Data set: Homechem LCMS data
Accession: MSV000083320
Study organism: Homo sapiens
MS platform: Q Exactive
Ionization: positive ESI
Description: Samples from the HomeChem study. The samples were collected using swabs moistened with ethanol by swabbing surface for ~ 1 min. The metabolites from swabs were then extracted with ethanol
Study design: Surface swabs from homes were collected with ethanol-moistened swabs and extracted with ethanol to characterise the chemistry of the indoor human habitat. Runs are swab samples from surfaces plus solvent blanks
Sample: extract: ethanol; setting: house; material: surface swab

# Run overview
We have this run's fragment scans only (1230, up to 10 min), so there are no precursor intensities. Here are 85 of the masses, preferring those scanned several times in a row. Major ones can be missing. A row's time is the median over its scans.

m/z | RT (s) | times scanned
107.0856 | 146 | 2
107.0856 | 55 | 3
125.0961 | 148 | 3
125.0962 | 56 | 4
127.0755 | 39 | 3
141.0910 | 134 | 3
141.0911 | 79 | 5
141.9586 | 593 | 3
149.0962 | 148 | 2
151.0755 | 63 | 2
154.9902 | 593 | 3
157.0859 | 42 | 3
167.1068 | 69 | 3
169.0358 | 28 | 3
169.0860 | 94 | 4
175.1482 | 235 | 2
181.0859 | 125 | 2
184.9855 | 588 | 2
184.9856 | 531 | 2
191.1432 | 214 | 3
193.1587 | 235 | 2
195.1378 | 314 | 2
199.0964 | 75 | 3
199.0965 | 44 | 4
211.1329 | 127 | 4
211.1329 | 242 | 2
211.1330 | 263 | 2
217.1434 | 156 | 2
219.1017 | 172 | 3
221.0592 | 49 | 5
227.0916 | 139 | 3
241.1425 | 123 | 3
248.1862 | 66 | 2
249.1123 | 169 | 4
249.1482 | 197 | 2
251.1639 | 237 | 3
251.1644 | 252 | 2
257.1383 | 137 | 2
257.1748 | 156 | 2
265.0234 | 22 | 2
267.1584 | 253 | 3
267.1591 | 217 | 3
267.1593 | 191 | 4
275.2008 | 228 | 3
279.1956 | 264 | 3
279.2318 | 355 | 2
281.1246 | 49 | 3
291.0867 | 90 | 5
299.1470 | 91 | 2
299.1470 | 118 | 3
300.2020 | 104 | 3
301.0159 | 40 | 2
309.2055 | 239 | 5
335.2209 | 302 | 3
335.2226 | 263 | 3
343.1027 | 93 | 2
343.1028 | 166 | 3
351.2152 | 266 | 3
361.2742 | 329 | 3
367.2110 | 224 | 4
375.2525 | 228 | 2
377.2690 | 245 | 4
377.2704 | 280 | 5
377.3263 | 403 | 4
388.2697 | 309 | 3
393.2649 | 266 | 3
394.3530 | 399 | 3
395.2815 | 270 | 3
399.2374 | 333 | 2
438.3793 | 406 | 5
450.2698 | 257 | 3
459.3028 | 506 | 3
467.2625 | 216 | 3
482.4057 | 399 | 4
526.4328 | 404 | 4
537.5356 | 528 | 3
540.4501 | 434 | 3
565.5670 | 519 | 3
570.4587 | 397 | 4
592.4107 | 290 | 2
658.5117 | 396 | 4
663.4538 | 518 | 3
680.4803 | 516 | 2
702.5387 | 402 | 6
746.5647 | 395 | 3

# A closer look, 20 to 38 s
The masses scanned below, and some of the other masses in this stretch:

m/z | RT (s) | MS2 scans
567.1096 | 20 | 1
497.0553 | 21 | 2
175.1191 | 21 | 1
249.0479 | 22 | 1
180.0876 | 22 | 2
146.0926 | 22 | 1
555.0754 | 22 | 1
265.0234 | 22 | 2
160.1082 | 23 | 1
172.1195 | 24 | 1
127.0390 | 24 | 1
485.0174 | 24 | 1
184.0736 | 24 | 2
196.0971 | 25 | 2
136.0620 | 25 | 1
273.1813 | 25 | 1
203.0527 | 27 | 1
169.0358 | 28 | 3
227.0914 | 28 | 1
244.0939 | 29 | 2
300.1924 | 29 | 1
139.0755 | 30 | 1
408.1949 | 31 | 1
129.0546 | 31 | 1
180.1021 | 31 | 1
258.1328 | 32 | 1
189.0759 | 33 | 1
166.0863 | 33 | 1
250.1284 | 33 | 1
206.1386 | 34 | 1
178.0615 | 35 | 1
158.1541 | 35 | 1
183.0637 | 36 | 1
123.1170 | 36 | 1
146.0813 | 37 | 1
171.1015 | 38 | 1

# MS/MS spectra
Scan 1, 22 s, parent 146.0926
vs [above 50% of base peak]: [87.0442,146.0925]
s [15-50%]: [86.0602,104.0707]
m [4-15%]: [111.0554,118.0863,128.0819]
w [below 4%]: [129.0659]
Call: Putatively 4-guanidinobutanoic acid (C5H11N3O2, [M+H]+): N=C(N)NCCCC(=O)O.
Annotated peaks:
  146.0925: C5H12N3O2+ precursor
  129.0659: C5H9N2O2+ loss of NH3
  128.0819: C5H10N3O+ loss of H2O
  111.0554: C5H7N2O+ loss of H2O + NH3
  104.0707: C4H10NO2+ loss of CH2N2
  87.0442: C4H7O2+ (piece *CCCC(=O)O)
  86.0602: C4H8NO+ loss of CH4N2O

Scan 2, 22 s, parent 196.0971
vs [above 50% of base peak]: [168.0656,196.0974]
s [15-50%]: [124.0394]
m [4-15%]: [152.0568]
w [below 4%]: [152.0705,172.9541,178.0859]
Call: Likely formula C10H14NO3 ([M]+, ion C10H14NO3+).
Annotated peaks:
  196.0974: C10H14NO3+ precursor
  168.0656: C8H10NO3+ loss of C2H4
  124.0394: C6H6NO2+ loss of C4H8O
Candidates for C10H14NO3 [M]+, with the chance of each:
  CCOC(=O)c1ccc[n+](CCO)c1 (in silico) 0.17
  CCOC(=O)c1cc[n+](CCO)cc1 (in silico) 0.04
  other 0.79

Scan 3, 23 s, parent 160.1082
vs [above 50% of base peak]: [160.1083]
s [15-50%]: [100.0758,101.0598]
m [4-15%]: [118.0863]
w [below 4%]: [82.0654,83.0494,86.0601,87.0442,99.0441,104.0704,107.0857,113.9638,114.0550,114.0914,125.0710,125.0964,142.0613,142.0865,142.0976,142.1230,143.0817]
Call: Likely formula C6H13N3O2 ([M+H]+, ion C6H14N3O2+). Class: Carboxylic acids and derivatives.
Annotated peaks:
  160.1083: C6H14N3O2+ precursor
  143.0817: C6H11N2O2+ loss of NH3
  125.0710: C6H9N2O+ loss of H2O + NH3
  118.0863: C5H12NO2+ loss of CH2N2
  101.0598: C5H9O2+ loss of CH5N3
  100.0758: C5H10NO+ loss of CH4N2O
  82.0654: C5H8N+ loss of CH6N2O2
Candidates for C6H13N3O2 [M+H]+, with the chance of each:
  Guanidinobutyric acid methyl ester, COC(=O)CCCNC(=N)N 0.36
  delta-guanidinovaleric acid, N=C(N)NCCCCC(=O)O 0.07
  other 0.57

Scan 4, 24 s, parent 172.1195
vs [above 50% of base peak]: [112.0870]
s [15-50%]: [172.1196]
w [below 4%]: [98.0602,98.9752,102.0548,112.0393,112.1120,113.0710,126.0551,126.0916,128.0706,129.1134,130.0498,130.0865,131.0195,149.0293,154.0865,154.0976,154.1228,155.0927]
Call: Ion formula probably C6H14N5O+.
Annotated peaks:
  172.1196: C6H14N5O+ precursor
  112.0870: C5H10N3+ loss of CH4N2O

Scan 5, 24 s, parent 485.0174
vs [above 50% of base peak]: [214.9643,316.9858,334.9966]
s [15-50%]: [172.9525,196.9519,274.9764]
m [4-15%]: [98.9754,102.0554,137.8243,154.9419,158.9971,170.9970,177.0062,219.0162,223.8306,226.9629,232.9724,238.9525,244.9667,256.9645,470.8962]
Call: Reads as inorganic or metal-containing ion.

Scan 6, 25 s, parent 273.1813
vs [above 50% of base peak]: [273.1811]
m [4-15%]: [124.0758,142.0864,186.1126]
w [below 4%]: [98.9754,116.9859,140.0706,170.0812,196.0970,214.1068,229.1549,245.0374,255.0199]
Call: The ion is C13H25N2O4+.
Annotated peaks:
  273.1811: C13H25N2O4+ precursor
  229.1549: C11H21N2O3+ loss of C2H4O
  214.1068: C10H16NO4+ loss of C3H9N
  196.0970: C10H14NO3+
  186.1126: C9H16NO3+ loss of C4H9NO
  170.0812: C8H12NO3+
  142.0864: C7H12NO2+
  140.0706: C7H10NO2+
  124.0758: C7H10NO+

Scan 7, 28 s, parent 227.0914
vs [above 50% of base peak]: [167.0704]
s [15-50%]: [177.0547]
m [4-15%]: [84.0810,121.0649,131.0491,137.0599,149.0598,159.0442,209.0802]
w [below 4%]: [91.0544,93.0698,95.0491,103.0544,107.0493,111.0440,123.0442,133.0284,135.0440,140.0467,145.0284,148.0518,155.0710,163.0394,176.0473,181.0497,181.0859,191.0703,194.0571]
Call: Likely formula C11H14O5 ([M+H]+, ion C11H15O5+).
Annotated peaks:
  209.0802: C11H13O4+ loss of H2O
  177.0547: C10H9O3+
  167.0704: C9H11O3+ loss of C2H4O2
  159.0442: C10H7O2+
  149.0598: C9H9O2+ loss of C2H6O3
  137.0599: C8H9O2+ loss of C3H6O3
  131.0491: C9H7O+
  121.0649: C8H9O+

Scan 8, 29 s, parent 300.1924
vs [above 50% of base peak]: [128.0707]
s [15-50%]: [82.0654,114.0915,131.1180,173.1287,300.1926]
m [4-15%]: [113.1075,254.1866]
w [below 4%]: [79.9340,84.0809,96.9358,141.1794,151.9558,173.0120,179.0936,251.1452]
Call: Ion formula probably C14H26N3O4+. The call may need more than this one scan.
Annotated peaks:
  300.1926: C14H26N3O4+ precursor
  254.1866: C13H24N3O2+ loss of CH2O2
  173.1287: C8H17N2O2+
  131.1180: C6H15N2O+
  128.0707: C6H10NO2+
  114.0915: C6H12NO+
  113.1075: C6H13N2+
  82.0654: C5H8N+

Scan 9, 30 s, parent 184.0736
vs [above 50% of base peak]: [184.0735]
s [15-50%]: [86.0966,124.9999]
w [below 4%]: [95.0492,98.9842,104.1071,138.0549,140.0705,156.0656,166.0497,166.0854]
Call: Best structure, with high confidence: Phosphocholine, C[N+](C)(C)CCOP(=O)([O-])O (C5H15NO4P, [M]+).
Annotated peaks:
  184.0735: C5H15NO4P+ precursor
  124.9999: C2H6O4P+ loss of C3H9N
  98.9842: H4O4P+ loss of C5H11N
  86.0966: C5H12N+ loss of H3PO4
Candidates for C5H14NO4P [M]+, with the chance of each:
  Phosphocholine, C[N+](C)(C)CCOP(=O)([O-])O 0.95
  other 0.05

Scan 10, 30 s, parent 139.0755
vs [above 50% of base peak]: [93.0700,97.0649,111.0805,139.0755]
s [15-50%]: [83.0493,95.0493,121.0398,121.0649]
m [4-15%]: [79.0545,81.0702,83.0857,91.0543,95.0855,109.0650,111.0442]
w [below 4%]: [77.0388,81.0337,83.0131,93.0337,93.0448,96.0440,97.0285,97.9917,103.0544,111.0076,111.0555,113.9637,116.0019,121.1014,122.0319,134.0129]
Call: The ion is C8H11O2+.
Annotated peaks:
  139.0755: C8H11O2+ precursor
  121.0649: C8H9O+ loss of H2O
  111.0805: C7H11O+ loss of CO
  111.0442: C6H7O2+ loss of C2H4
  109.0650: C7H9O+ loss of CH2O
  97.0649: C6H9O+ loss of C2H2O
  95.0855: C7H11+ loss of CO2
  95.0493: C6H7O+ loss of C2H4O
  93.0700: C7H9+ loss of CH2O2
  91.0543: C7H7+ loss of CH4O2
  83.0857: C6H11+ loss of C2O2
  83.0493: C5H7O+ loss of C3H4O
  81.0702: C6H9+ loss of C2H2O2
  79.0545: C6H7+ loss of C2H4O2

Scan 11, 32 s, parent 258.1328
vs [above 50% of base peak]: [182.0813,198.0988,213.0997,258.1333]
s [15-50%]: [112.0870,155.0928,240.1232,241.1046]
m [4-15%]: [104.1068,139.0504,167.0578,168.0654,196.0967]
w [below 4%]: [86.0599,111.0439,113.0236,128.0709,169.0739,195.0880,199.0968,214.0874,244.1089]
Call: Likely formula C12H19NO5 ([M+H]+, ion C12H20NO5+).
Annotated peaks:
  258.1333: C12H20NO5+ precursor
  240.1232: C12H18NO4+ loss of H2O
  213.0997: C10H15NO4+•
  196.0967: C10H14NO3+ loss of C2H6O2
  182.0813: C9H12NO3+ loss of C3H8O2
  168.0654: C8H10NO3+ loss of C4H10O2
  128.0709: C6H10NO2+
  104.1068: C5H14NO+
  86.0599: C4H8NO+

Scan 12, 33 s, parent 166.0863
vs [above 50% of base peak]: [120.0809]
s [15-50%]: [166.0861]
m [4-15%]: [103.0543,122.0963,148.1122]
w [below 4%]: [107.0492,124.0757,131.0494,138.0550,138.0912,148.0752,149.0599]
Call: Level 2: Phenylalanine | C9H11NO2 | [M+H]+ | NC(Cc1ccccc1)C(=O)O No standard was run, so an isomer is possible. Class: Organic acids and derivatives > Carboxylic acids and derivatives.
Annotated peaks:
  166.0861: C9H12NO2+ precursor
  149.0599: C9H9O2+ loss of NH3
  131.0494: C9H7O+ loss of H2O + NH3
  120.0809: C8H10N+ loss of CH2O2
  107.0492: C7H7O+ loss of C2H5NO
  103.0543: C8H7+ loss of CH5NO2

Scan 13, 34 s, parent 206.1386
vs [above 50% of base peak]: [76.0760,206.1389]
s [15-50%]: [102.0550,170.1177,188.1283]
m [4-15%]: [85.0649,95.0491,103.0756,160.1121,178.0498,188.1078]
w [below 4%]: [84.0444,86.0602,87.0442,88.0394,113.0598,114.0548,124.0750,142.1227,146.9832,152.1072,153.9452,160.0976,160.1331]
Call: Level 2: Dexpanthenol | C9H19NO4 | [M+H]+ | CC(C)(CO)C(O)C(=O)NCCCO.
Annotated peaks:
  206.1389: C9H20NO4+ precursor
  188.1283: C9H18NO3+ loss of H2O
  170.1177: C9H16NO2+ loss of 2 H2O
  152.1072: C9H14NO+ loss of 3 H2O
  142.1227: C8H16NO+ loss of CH2O2 + H2O
  124.0750: C7H10NO+
  113.0598: C6H9O2+
  103.0756: C5H11O2+ (piece *C(O)C(C)(C)CO)
  102.0550: C4H8NO2+ (piece *C(=O)NCCCO)
  95.0491: C6H7O+
  86.0602: C4H8NO+
  85.0649: C5H9O+
  84.0444: C4H6NO+
  76.0760: C3H10NO+

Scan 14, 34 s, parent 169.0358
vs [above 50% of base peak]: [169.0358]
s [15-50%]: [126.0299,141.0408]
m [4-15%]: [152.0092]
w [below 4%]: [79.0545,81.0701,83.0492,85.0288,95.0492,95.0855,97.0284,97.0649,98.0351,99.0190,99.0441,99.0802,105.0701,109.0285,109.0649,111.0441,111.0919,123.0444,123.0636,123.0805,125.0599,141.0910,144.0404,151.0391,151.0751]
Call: [M+H]+ of C5H4N4O3; best candidate, uncertain: Uric acid, O=c1[nH]c(=O)c2[nH]c(O)nc2[nH]1. Class: Imidazopyrimidines.
Annotated peaks:
  169.0358: C5H5N4O3+ precursor
  141.0408: C4H5N4O2+ loss of CO
  126.0299: C4H4N3O2+ loss of HNCO
  99.0190: C3H3N2O2+ loss of C2H2N2O
  98.0351: C3H4N3O+ loss of C2HNO2
Candidates for C5H4N4O3 [M+H]+, with the chance of each:
  Uric acid, O=c1[nH]c(=O)c2[nH]c(O)nc2[nH]1 0.60
  2,4-dihydro-1H-pyrazolo[4,3-d]pyrimidine-3,5,7-trione, O=c1[nH]c(=O)c2[nH][nH]c(=O)c2[nH]1 0.16
  5-amino-3,6-dihydro-[1,3]oxazolo[4,5-d]pyrimidine-2,7-dione, Nc1nc2[nH]c(=O)oc2c(=O)[nH]1 0.06
  other 0.18

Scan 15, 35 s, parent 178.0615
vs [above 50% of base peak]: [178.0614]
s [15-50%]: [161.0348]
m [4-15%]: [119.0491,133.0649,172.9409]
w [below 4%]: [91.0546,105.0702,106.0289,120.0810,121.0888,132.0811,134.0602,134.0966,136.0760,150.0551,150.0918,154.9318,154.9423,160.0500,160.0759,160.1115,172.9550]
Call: Likely formula C8H7N3O2 ([M+H]+, ion C8H8N3O2+).

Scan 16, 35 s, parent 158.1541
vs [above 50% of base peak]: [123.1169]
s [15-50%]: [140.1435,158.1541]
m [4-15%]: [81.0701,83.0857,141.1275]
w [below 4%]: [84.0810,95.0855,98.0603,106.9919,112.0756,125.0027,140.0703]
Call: Likely formula C9H19NO ([M+H]+, ion C9H20NO+).
Annotated peaks:
  158.1541: C9H20NO+ precursor
  141.1275: C9H17O+ loss of NH3
  140.1435: C9H18N+ loss of H2O
  123.1169: C9H15+ loss of H2O + NH3
  83.0857: C6H11+ loss of C3H9NO
  81.0701: C6H9+
Candidates for C9H19NO [M+H]+, with the chance of each:
  9-aminononan-2-one, CC(=O)CCCCCCCN 0.14
  3-amino-3,5,5-trimethylcyclohexan-1-ol, CC1(C)CC(O)CC(C)(N)C1 0.09
  2,2,6,6-Tetramethyl-4-piperidinol, CC1(C)CC(O)CC(C)(C)N1 0.04
  other 0.73

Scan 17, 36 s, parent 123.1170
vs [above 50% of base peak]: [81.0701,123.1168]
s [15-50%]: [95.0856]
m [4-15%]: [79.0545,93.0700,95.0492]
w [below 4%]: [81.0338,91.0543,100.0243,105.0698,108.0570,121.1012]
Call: The ion is C9H15+.
Annotated peaks:
  123.1168: C9H15+ precursor
  95.0856: C7H11+ loss of C2H4
  93.0700: C7H9+ loss of C2H6
  81.0701: C6H9+ loss of C3H6
  79.0545: C6H7+ loss of C3H8

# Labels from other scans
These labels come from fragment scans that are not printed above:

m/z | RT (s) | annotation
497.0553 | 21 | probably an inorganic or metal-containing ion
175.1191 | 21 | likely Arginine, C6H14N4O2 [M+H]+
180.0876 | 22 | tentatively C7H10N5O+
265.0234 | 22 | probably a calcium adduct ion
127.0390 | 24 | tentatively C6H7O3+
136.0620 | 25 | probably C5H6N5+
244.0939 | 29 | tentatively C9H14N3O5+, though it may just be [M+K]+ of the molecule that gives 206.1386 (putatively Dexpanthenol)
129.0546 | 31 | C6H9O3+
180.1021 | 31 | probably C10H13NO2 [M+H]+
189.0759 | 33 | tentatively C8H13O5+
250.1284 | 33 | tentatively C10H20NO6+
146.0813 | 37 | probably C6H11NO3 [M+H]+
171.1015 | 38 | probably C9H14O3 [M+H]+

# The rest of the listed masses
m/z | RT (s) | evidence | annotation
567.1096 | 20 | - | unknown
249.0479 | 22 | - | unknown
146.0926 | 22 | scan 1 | putatively 4-guanidinobutanoic acid, C5H11N3O2 [M+H]+
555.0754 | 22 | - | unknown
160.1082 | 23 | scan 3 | probably C6H13N3O2 [M+H]+
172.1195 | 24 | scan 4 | tentatively C6H14N5O+
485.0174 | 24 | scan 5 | probably an inorganic or metal-containing ion
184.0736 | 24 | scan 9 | Phosphocholine, C5H15NO4P [M]+
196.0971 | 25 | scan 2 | probably C10H14NO3 [M]+
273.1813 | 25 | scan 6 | C13H25N2O4+
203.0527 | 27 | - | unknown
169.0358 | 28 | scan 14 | tentatively Uric acid, C5H4N4O3 [M+H]+
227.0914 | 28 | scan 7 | probably C11H14O5 [M+H]+
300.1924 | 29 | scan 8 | tentatively C14H26N3O4+
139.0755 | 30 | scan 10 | C8H11O2+
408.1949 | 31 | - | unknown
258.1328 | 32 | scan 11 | probably C12H19NO5 [M+H]+
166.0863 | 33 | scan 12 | putatively Phenylalanine, C9H11NO2 [M+H]+
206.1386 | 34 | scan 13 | putatively Dexpanthenol, C9H19NO4 [M+H]+
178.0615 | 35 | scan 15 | probably C8H7N3O2 [M+H]+
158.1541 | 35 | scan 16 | probably C9H19NO [M+H]+
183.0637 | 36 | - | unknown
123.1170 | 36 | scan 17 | C9H15+